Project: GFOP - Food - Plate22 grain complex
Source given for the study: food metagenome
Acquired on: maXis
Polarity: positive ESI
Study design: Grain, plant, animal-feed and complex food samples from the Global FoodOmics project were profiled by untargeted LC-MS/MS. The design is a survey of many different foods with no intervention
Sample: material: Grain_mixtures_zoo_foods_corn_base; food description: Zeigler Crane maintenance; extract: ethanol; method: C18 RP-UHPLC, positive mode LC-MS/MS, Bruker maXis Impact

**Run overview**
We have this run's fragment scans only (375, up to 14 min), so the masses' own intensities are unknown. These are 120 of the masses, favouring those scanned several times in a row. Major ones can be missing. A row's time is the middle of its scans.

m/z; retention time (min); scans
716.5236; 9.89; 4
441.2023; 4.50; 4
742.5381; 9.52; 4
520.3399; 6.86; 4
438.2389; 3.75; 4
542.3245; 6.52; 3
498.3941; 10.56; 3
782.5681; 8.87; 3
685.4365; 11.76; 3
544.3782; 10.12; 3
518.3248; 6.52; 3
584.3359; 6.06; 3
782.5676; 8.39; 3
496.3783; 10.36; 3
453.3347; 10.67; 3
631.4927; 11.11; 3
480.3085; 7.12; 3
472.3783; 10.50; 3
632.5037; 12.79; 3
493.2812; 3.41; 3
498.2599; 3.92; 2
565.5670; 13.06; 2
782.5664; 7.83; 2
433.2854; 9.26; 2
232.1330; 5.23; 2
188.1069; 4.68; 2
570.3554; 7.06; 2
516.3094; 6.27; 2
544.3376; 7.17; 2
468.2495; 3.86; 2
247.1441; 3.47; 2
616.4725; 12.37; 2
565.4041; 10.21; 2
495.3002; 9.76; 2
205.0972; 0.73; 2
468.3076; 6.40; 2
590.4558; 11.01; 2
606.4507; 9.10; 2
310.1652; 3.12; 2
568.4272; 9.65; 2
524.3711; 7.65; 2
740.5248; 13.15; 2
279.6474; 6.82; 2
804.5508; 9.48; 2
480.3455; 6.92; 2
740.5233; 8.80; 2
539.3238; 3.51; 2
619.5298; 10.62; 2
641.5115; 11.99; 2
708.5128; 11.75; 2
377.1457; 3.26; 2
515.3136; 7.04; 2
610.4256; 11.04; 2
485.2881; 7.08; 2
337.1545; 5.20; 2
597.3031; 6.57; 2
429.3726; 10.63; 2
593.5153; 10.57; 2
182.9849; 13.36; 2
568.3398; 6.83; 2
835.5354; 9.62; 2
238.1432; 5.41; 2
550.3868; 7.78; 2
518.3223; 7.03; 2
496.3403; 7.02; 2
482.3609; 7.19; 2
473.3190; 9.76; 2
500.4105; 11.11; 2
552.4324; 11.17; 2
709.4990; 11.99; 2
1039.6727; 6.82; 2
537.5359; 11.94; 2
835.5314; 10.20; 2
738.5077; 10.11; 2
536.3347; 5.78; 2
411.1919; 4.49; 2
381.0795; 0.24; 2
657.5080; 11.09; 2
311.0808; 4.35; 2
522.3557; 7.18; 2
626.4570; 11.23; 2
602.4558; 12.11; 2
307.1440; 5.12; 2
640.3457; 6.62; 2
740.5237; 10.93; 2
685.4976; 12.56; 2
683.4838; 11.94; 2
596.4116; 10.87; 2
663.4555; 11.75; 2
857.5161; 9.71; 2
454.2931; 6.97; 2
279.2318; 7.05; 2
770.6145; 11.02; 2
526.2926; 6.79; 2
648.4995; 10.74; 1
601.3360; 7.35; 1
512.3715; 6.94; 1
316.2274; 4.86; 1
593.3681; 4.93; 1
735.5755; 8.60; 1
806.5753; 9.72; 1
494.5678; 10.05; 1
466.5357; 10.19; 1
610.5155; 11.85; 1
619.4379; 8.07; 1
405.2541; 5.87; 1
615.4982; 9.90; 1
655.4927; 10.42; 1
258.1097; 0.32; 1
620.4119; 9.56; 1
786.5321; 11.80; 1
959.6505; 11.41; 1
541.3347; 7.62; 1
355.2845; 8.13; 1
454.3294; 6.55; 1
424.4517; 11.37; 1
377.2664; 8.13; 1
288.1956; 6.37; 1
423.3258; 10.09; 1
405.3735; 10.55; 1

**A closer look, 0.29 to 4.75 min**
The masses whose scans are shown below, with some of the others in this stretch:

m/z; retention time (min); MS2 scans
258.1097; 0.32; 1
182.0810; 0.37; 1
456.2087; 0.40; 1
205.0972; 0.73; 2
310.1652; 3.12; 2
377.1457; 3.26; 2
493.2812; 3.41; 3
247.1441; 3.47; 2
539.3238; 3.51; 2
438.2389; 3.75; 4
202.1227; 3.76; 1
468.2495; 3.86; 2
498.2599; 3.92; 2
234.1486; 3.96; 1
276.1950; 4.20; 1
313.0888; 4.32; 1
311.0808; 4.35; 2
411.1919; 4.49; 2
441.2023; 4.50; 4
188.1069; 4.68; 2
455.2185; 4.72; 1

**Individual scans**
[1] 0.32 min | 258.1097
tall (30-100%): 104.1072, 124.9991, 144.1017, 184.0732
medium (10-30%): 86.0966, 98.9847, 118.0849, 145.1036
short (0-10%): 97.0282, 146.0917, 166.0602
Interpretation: The ion is C8H21NO6P+. (p = 1.00).
Peak formulas, by exact mass:
m/z 86.0966 C5H12N+
m/z 97.0282 C5H5O2+
m/z 98.9847 H4O4P+
m/z 104.1072 C5H14NO+
m/z 124.9991 C2H6O4P+
m/z 144.1017 C7H14NO2+
m/z 184.0732 C5H15NO4P+ (C3H6O2 lost)

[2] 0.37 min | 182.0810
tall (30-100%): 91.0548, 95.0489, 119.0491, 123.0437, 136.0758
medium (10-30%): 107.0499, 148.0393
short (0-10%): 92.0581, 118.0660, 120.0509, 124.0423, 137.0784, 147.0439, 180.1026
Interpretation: [M+H]+ of Tyrosine (C9H11NO3); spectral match. c1cc(O)ccc1CC(N)C(=O)O.
Peak formulas, by exact mass:
m/z 91.0548 C7H7+ benzyl/tropylium
m/z 95.0489 C6H7O+ (C3H5NO2 lost)
m/z 107.0499 C7H7O+ hydroxybenzyl
m/z 119.0491 C8H7O+ (CH5NO2 lost)
m/z 123.0437 C7H7O2+ (C2H5NO lost)
m/z 136.0758 C8H10NO+ tyrosine immonium

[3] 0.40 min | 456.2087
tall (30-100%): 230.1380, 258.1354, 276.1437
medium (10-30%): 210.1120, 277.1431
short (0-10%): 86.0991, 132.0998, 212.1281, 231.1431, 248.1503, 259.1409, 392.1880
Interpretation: C18H34NO12+; most likely C18H33NO12 as [M+H]+. No structure assigned. (p = 0.97).
Peak formulas, by exact mass:
m/z 210.1120 C11H16NO3+
m/z 212.1281 C11H18NO3+
m/z 230.1380 C11H20NO4+
m/z 276.1437 C12H22NO6+
m/z 277.1431 C16H21O4+
Ranked candidates for C18H33NO12 [M+H]+:
CC(C)CC(NCC1(O)OCC(O)C(OC2OC(CO)C(O)C(O)C2O)C1O)C(=O)O: 0.23
CC(C)CC(NCC1(O)OC(CO)C(OC2OC(CO)C(O)C(O)C2O)C1O)C(=O)O: 0.13
something else: 0.64

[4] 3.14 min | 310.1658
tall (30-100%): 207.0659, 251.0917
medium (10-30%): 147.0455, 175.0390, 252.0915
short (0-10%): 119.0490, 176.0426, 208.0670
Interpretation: Level 2: Sinapine | C16H24NO5 | [M]+ | COc1cc(C=CC(=O)OCC[N+](C)(C)C)cc(OC)c1O.
Peak formulas, by exact mass:
m/z 119.0490 C8H7O+
m/z 207.0659 C11H11O4+
m/z 251.0917 C13H15O5+ (C3H9N lost)

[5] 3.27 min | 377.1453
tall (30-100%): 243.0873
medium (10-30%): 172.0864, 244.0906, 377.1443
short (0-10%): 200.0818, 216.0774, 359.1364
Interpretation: Neutral formula C17H20N4O6 ([M+H]+); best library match Riboflavin, SMILES Cc1cc2nc3c(=O)[nH]c(=O)nc-3n(CC(O)C(O)C(O)CO)c2cc1C.
Peak formulas, by exact mass:
m/z 172.0864 C10H10N3+
m/z 200.0818 C11H10N3O+
m/z 359.1364 C17H19N4O5+ (H2O lost)
m/z 377.1443 precursor

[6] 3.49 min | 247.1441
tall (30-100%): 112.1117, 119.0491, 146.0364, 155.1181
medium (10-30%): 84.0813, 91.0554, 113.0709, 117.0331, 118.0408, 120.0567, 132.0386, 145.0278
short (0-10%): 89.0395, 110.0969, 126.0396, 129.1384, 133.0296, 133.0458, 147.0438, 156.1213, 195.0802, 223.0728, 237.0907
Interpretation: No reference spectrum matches. Formula candidates: C14H19N2O2+ 0.76. Under C14H19N2O2+: peaks explained: 155.1181 C8H15N2O+, 147.0438 C9H7O2+, 145.0278 C9H5O2+, 119.0491 C8H7O+, 117.0331 C8H5O+, 113.0709 C5H9N2O+, 112.1117 C7H14N+, 110.0969 C7H12N+, 89.0395 C7H5+, 84.0813 C5H10N+.

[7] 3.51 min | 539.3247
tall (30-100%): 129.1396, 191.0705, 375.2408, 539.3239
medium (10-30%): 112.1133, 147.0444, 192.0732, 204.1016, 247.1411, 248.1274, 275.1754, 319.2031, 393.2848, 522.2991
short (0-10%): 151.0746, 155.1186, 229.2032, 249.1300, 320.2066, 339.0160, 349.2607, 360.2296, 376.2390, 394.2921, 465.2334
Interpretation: C30H43N4O5+; most likely C30H42N4O5 as [M+H]+. No structure assigned. (p = 0.99).
Peak formulas, by exact mass:
m/z 147.0444 C9H7O2+
m/z 151.0746 C9H11O2+
m/z 155.1186 C8H15N2O+
m/z 191.0705 C11H11O3+
m/z 204.1016 C12H14NO2+
m/z 248.1274 C14H18NO3+
m/z 275.1754 C16H23N2O2+
m/z 319.2031 C21H25N3+•
m/z 349.2607 C19H33N4O2+
m/z 375.2408 C22H33NO4+•
m/z 376.2390 C24H30N3O+
m/z 393.2848 C21H37N4O3+
m/z 539.3239 precursor
Ranked candidates for C30H42N4O5 [M+H]+:
COc1ccc(C=CC(=O)N2CCCCNCCCNC(c3ccc(O)cc3)CC(=O)NCCC2)cc1OC (in silico): 0.13
something else: 0.87

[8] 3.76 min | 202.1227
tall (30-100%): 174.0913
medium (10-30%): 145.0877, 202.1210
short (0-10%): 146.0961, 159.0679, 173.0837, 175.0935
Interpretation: C13H16NO+; most likely C13H15NO as [M+H]+. No structure assigned. (p = 0.92).
Peak formulas, by exact mass:
m/z 145.0877 C10H11N+•
m/z 146.0961 C10H12N+ (C3H4O lost)
m/z 174.0913 C11H12NO+ (C2H4 lost)
m/z 202.1210 precursor
Ranked candidates for C13H15NO [M+H]+:
6-ethoxy-2,4-dimethylquinoline, CCOc1ccc2nc(C)cc(C)c2c1: 0.56
something else: 0.44

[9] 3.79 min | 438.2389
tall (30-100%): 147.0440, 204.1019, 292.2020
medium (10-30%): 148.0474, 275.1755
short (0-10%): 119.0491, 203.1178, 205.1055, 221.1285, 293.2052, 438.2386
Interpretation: Putatively Dicoumaroyl Spermidine (C25H31N3O4, [M+H]+): O=C(C=Cc1ccc(O)cc1)NCCCCNCCCNC(=O)C=Cc1ccc(O)cc1.
Peak formulas, by exact mass:
m/z 119.0491 C8H7O+
m/z 147.0440 C9H7O2+ coumaroyl acylium
m/z 203.1178 C12H15N2O+
m/z 204.1019 C12H14NO2+
m/z 221.1285 C12H17N2O2+
m/z 275.1755 C16H23N2O2+
m/z 292.2020 C16H26N3O2+
m/z 438.2386 precursor

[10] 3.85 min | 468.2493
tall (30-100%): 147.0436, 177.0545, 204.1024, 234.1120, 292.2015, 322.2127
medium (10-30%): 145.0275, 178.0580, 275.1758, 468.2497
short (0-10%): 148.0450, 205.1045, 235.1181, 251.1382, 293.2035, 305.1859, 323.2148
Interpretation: [M+H]+ of C26H33N3O5; a weak lead is COc1cc(C=CC(=O)NCCCCN(CCCN)C(=O)C=Cc2ccc(O)cc2)ccc1O or something close to it. (p = 0.53).
Peak formulas, by exact mass:
m/z 145.0275 C9H5O2+
m/z 147.0436 C9H7O2+
m/z 177.0545 C10H9O3+
m/z 204.1024 C12H14NO2+
m/z 234.1120 C13H16NO3+
m/z 251.1382 C13H19N2O3+
m/z 275.1758 C16H23N2O2+
m/z 292.2015 C16H26N3O2+
m/z 305.1859 C17H25N2O3+
m/z 322.2127 C17H28N3O3+
m/z 468.2497 precursor
Ranked candidates for C26H33N3O5 [M+H]+:
COc1cc(C=CC(=O)NCCCCN(CCCN)C(=O)C=Cc2ccc(O)cc2)ccc1O: 0.12
COc1cc(C=CC(=O)NCCCCNCCCNC(=O)C=Cc2ccc(O)cc2)ccc1O: 0.11
COc1cc(C=CC(=O)N(CCCCN)CCCNC(=O)C=Cc2ccc(O)cc2)ccc1O: 0.10
COc1cc(C=CC(=O)NCCCNCCCCNC(=O)C=Cc2ccc(O)cc2)ccc1O: 0.05
something else: 0.62

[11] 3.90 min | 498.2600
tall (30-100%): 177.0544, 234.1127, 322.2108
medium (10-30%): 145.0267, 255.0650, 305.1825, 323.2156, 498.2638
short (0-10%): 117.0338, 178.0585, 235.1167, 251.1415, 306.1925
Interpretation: [M+H]+ of Di-feruloyl-spermidine (C27H35N3O6); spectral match. COc1cc(C=CC(=O)NCCCCNCCCNC(=O)C=Cc2ccc(O)c(OC)c2)ccc1O.
Peak formulas, by exact mass:
m/z 177.0544 C10H9O3+ feruloyl acylium
m/z 234.1127 C13H16NO3+
m/z 498.2638 precursor

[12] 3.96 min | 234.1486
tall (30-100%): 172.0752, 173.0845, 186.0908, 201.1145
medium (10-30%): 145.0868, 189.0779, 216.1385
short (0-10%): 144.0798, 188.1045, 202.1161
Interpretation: The ion is C14H20NO2+. (p = 1.00).
Peak formulas, by exact mass:
m/z 144.0798 C10H10N+ (C4H10O2 lost)
m/z 172.0752 C11H10NO+
m/z 186.0908 C12H12NO+
m/z 201.1145 C13H15NO+•
m/z 216.1385 C14H18NO+ (H2O lost)

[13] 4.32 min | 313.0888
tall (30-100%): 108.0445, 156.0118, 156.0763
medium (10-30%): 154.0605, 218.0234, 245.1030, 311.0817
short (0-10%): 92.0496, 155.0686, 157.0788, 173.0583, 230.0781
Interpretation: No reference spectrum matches. Formula: undetermined. Fragments with one fitting formula: 156.0763 C6H10N3O2+, 154.0605 C6H8N3O2+, 108.0445 C6H6NO+, 92.0496 C6H6N+.

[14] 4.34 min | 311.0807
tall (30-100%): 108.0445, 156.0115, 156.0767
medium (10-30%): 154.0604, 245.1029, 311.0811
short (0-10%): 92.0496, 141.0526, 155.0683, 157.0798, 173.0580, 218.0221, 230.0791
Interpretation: Likely Sulfadimethoxine, COc1cc(NS(=O)(=O)c2ccc(N)cc2)nc(OC)n1 (C12H14N4O4S, [M+H]+). (p = 0.79). Likely class: Benzene and substituted derivatives.
Peak formulas, by exact mass:
m/z 92.0496 C6H6N+
m/z 108.0445 C6H6NO+
m/z 154.0604 C6H8N3O2+
m/z 156.0115 C6H6NO2S+
m/z 156.0767 C6H10N3O2+
m/z 218.0221 C6H8N3O4S+ (C6H7N lost)
m/z 245.1029 C12H13N4O2+ (H2O2S lost)
m/z 311.0811 precursor
Ranked candidates for C12H14N4O4S [M+H]+:
Sulfadimethoxine, COc1cc(NS(=O)(=O)c2ccc(N)cc2)nc(OC)n1: 0.79
sulphamoprine, COc1cc(OC)nc(NS(=O)(=O)c2ccc(N)cc2)n1: 0.09
Sulfadoxine, COc1ncnc(NS(=O)(=O)c2ccc(N)cc2)c1OC: 0.05
something else: 0.07

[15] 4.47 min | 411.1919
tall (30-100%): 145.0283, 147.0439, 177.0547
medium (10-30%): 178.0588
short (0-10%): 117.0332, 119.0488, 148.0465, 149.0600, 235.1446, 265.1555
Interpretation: Likely COc1cc(C=CC(=O)NCCCCNC(=O)C=Cc2ccc(O)cc2)ccc1O (C23H26N2O5, [M+H]+). (p = 0.72).
Peak formulas, by exact mass:
m/z 117.0332 C8H5O+
m/z 119.0488 C8H7O+
m/z 145.0283 C9H5O2+
m/z 147.0439 C9H7O2+ coumaroyl acylium
m/z 149.0600 C9H9O2+
m/z 177.0547 C10H9O3+ feruloyl acylium
m/z 235.1446 C13H19N2O2+
m/z 265.1555 C14H21N2O3+
Ranked candidates for C23H26N2O5 [M+H]+:
COc1cc(C=CC(=O)NCCCCNC(=O)C=Cc2ccc(O)cc2)ccc1O: 0.72
Coumaroyl feruloylputrescine, COc1cc(C=CC(=O)N(CCCCN)C(=O)C=Cc2ccc(O)cc2)ccc1O: 0.04
something else: 0.24

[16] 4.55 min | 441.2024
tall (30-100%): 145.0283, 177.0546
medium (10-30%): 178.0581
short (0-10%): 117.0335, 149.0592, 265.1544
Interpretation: Neutral formula C24H28N2O6 ([M+H]+); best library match Diferuloyl putrescine, SMILES COc1cc(C=CC(=O)NCCCCNC(=O)C=Cc2ccc(O)c(OC)c2)ccc1O.
Peak formulas, by exact mass:
m/z 117.0335 C8H5O+
m/z 145.0283 C9H5O2+
m/z 149.0592 C9H9O2+
m/z 177.0546 C10H9O3+ feruloyl acylium
m/z 265.1544 C14H21N2O3+

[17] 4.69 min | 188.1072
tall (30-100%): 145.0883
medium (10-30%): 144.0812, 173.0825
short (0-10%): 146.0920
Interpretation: C12H14NO+; most likely C12H13NO as [M+H]+. No structure assigned. (p = 0.96).
Peak formulas, by exact mass:
m/z 144.0812 C10H10N+ (C2H4O lost)
m/z 145.0883 C10H11N+•

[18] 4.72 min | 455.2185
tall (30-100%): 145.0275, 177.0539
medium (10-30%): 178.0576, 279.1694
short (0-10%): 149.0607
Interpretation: C25H31N2O6+; most likely C25H30N2O6 as [M+H]+. No structure assigned. (p = 0.99).
Peak formulas, by exact mass:
m/z 145.0275 C9H5O2+
m/z 149.0607 C9H9O2+
m/z 177.0539 C10H9O3+
m/z 279.1694 C15H23N2O3+
Ranked candidates for C25H30N2O6 [M+H]+:
COc1cc(C=CC(=O)NCCCCCNC(=O)C=Cc2ccc(O)c(OC)c2)ccc1O (in silico): 0.21
something else: 0.79

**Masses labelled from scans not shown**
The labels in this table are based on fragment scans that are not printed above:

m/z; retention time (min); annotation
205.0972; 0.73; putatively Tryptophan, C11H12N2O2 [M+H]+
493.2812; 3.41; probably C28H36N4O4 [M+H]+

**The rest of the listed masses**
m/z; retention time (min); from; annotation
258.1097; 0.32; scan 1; C8H21NO6P+
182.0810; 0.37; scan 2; putatively Tyrosine, C9H11NO3 [M+H]+
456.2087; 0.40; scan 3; probably C18H33NO12 [M+H]+
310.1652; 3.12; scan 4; putatively Sinapine, C16H24NO5 [M]+
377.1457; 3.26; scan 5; putatively Riboflavin, C17H20N4O6 [M+H]+
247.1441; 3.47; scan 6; unlabelled
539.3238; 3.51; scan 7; probably C30H42N4O5 [M+H]+
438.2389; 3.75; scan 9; putatively Dicoumaroyl Spermidine, C25H31N3O4 [M+H]+
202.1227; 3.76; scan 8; probably C13H15NO [M+H]+
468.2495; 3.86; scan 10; tentatively COc1cc(C=CC(=O)NCCCCN(CCCN)C(=O)C=Cc2ccc(O)cc2)ccc1O or an isomer, C26H33N3O5 [M+H]+
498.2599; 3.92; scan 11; putatively Di-feruloyl-spermidine, C27H35N3O6 [M+H]+
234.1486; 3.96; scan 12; C14H20NO2+
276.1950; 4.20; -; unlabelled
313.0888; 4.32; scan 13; unlabelled
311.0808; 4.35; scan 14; likely Sulfadimethoxine, C12H14N4O4S [M+H]+, often an added standard
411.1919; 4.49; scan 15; likely COc1cc(C=CC(=O)NCCCCNC(=O)C=Cc2ccc(O)cc2)ccc1O, C23H26N2O5 [M+H]+
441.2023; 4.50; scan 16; putatively Diferuloyl putrescine, C24H28N2O6 [M+H]+
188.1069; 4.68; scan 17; probably C12H13NO [M+H]+
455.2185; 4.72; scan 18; probably C25H30N2O6 [M+H]+